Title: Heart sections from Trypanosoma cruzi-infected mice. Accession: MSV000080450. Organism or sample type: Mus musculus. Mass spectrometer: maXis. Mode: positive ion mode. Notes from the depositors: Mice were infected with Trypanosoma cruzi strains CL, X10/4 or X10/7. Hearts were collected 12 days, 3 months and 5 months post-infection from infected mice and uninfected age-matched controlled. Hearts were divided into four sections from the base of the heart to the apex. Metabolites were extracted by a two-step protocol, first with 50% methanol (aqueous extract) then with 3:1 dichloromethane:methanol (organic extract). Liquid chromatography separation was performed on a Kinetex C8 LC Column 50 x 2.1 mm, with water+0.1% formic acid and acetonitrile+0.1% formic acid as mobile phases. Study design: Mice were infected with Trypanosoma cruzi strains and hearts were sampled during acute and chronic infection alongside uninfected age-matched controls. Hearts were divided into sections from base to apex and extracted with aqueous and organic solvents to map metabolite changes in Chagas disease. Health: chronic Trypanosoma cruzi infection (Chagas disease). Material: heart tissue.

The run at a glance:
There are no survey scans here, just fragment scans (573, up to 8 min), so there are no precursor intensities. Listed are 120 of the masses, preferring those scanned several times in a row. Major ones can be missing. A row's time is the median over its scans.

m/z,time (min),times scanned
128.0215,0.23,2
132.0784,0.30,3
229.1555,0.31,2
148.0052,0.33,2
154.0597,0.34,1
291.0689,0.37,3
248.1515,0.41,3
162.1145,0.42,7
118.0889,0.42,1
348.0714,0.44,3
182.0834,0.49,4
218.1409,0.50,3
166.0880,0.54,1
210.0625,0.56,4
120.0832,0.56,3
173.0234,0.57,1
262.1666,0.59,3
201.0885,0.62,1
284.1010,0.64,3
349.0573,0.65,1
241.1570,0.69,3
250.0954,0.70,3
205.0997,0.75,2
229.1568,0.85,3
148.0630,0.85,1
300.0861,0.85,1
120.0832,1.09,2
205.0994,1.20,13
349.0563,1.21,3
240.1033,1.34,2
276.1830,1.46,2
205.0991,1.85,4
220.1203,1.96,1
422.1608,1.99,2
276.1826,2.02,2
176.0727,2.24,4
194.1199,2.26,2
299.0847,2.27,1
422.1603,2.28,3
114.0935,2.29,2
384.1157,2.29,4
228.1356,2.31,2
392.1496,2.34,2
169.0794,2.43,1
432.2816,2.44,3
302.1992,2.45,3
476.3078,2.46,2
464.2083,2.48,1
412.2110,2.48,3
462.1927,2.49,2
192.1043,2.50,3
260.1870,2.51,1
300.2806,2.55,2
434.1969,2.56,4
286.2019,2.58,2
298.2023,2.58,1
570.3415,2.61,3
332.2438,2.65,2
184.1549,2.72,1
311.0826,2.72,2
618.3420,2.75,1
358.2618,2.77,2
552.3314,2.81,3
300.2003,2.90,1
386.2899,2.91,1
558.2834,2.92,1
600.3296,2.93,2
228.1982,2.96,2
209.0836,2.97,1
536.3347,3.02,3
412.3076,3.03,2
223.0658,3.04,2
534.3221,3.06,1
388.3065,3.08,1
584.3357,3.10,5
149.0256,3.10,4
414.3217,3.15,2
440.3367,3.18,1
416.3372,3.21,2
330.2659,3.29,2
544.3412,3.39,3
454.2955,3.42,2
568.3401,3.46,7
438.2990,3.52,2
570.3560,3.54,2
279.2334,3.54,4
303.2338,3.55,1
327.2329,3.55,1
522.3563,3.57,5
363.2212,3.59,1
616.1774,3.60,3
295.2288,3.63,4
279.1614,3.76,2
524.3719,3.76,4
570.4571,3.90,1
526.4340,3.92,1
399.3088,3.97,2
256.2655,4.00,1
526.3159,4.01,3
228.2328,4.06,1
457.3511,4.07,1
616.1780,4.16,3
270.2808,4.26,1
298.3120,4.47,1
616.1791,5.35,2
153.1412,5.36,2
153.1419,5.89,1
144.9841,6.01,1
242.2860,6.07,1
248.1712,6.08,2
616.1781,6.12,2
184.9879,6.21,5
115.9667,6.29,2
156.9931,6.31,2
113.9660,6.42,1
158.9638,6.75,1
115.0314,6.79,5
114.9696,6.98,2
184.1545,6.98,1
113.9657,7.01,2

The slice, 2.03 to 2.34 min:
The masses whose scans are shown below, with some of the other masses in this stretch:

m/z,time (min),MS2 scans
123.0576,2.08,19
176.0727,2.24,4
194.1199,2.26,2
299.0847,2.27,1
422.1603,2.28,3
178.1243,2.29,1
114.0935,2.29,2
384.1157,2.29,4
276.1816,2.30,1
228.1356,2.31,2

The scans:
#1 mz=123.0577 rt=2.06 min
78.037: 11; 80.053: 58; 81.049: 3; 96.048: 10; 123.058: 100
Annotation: Losses from the precursor: HCN to 96.048, HNCO to 80.053, CH3NO to 78.037. No formula scored well. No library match.

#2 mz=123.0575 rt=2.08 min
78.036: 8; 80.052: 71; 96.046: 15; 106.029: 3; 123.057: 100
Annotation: Losses from the precursor: HCN to 96.046, HNCO to 80.052, CH3NO to 78.036. No formula scored well. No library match.

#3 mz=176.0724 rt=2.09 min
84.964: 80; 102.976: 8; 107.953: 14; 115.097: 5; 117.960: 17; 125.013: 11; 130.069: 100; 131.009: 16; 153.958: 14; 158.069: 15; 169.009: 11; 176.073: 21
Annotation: Ion formula C10H10NO2+; adduct and structure open. A better scan would help confirm this. Much of the strong signal is not assigned to this ion.

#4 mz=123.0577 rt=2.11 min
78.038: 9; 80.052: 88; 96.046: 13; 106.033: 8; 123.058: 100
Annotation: Losses from the precursor: HCN to 96.046, HNCO to 80.052. No formula scored well. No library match.

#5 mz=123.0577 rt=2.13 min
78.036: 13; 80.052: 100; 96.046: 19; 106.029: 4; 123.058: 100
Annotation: Losses from the precursor: HCN to 96.046, HNCO to 80.052, CH3NO to 78.036. No formula scored well. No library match.

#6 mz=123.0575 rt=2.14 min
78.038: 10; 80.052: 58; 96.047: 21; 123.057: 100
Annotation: Losses from the precursor: HCN to 96.047, HNCO to 80.052. No formula scored well. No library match.

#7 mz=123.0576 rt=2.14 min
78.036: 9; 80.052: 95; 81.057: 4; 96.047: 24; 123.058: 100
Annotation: Losses from the precursor: HCN to 96.047, HNCO to 80.052. No formula scored well. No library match.

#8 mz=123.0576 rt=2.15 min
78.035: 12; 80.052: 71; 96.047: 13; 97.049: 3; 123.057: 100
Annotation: Losses from the precursor: HCN to 96.047, HNCO to 80.052, CH3NO to 78.035. No formula scored well. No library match.

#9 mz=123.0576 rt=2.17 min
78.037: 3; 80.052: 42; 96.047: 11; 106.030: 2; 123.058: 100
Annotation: Losses from the precursor: HCN to 96.047, HNCO to 80.052. No formula scored well. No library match.

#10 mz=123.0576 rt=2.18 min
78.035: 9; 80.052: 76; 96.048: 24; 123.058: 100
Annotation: Losses from the precursor: HCN to 96.048, HNCO to 80.052, CH3NO to 78.035. No formula scored well. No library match.

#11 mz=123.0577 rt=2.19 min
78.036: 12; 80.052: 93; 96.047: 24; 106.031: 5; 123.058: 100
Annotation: Losses from the precursor: HCN to 96.047, HNCO to 80.052, CH3NO to 78.036. No formula scored well. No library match.

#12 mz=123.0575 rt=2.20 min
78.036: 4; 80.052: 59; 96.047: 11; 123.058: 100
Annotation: Best ion formula, uncertain: C3H11N2OS+. Possibly formed in the source.

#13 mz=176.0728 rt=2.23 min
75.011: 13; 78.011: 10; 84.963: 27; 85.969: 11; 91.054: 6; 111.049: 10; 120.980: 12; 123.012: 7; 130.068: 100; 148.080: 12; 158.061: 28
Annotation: Losses from the precursor: H2O to 158.061, CH2O2 to 130.068. Candidate ion formulas, none certain: C7H14NO2S+, score 0.37. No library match.

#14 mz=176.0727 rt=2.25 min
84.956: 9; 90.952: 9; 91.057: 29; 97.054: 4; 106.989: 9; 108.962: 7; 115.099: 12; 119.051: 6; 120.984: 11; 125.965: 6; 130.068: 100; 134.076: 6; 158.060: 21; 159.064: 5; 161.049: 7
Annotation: Best ion formula, uncertain: C10H10NO2+. A better scan would help confirm this.

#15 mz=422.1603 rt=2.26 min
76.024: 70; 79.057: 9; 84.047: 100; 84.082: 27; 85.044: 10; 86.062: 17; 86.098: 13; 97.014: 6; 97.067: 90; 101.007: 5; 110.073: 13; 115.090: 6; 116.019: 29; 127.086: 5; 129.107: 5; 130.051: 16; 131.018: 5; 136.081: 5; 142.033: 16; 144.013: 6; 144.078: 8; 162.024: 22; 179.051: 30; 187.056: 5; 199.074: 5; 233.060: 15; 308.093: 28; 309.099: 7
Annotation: Likely formula C16H27N3O8S ([M+H]+, ion C16H28N3O8S+). Much of the strong signal is not assigned to this ion.

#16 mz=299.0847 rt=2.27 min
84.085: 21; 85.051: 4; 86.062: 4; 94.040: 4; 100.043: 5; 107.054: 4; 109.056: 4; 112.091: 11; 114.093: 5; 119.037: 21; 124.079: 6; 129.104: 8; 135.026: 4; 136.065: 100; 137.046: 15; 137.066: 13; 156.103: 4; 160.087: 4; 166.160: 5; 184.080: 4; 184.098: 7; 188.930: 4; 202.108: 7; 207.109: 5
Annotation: Candidate ion formulas, none certain: C10H16N2NaO7+, score 0.12. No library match.

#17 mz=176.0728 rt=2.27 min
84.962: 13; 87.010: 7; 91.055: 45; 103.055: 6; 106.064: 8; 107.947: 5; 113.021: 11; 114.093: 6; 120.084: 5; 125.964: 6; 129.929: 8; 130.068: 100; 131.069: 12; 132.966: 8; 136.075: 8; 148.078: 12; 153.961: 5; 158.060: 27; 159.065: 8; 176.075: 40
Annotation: Losses from the precursor: CO to 148.078, CH2O2 to 130.068. Candidate ion formulas, none certain: C7H14NO2S+, score 0.36. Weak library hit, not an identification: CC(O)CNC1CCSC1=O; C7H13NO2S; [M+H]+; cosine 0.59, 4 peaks.

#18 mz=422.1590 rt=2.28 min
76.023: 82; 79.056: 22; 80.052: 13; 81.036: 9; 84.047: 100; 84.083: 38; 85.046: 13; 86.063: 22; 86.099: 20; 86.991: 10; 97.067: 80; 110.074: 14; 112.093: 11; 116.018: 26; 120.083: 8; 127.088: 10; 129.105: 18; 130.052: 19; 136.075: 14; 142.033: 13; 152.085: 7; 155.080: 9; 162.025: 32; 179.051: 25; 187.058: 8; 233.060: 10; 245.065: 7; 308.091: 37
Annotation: Best ion formula, uncertain: C16H28N3O8S+. A better scan would help confirm this. Much of the strong signal is not assigned to this ion.

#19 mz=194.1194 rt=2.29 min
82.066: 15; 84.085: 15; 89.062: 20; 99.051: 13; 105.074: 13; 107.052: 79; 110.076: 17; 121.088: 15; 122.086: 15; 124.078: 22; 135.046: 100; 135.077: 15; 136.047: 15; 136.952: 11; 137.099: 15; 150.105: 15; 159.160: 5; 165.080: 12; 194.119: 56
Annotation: Ion formula C11H16NO2+; adduct and structure open. A better scan would help confirm this. Much of the strong signal is not assigned to this ion.

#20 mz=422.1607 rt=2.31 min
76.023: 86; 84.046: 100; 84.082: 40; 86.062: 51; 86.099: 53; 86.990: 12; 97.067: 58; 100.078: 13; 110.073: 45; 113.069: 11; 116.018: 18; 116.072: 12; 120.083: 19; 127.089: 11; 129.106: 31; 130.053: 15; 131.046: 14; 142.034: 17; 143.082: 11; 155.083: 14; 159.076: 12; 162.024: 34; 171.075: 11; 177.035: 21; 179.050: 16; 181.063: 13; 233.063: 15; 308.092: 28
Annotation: Likely formula C16H27N3O8S ([M+H]+, ion C16H28N3O8S+). Class: Carboxylic acids and derivatives.
Peaks:
- 233.063 C13H13O2S+
- 171.075 C7H11N2O3+
- 159.076 C6H11N2O3+
- 155.083 C7H11N2O2+
- 143.082 C6H11N2O2+
- 142.034 C2H8NO6+
- 131.046 C4H7N2O3+
- 120.083 C5H14NS+
- 116.072 C5H10NO2+
- 97.067 C6H9O+
- 86.990 C3H3OS+
- 86.062 C4H8NO+
- 84.082 C5H10N+

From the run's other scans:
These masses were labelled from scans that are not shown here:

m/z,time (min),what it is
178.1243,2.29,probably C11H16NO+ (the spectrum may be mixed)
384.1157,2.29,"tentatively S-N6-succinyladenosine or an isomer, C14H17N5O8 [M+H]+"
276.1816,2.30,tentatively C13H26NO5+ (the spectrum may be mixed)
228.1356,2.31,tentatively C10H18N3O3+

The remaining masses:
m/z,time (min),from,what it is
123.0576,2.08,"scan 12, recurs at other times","tentatively C3H11N2OS+ (perhaps background, or a peak's tail)"
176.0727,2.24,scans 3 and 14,probably C10H10NO2+ (the spectrum may be mixed)
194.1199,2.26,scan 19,probably C11H16NO2+ (the spectrum may be mixed)
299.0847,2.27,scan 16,unassigned
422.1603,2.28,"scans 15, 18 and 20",probably C16H27N3O8S [M+H]+ (the spectrum may be mixed)
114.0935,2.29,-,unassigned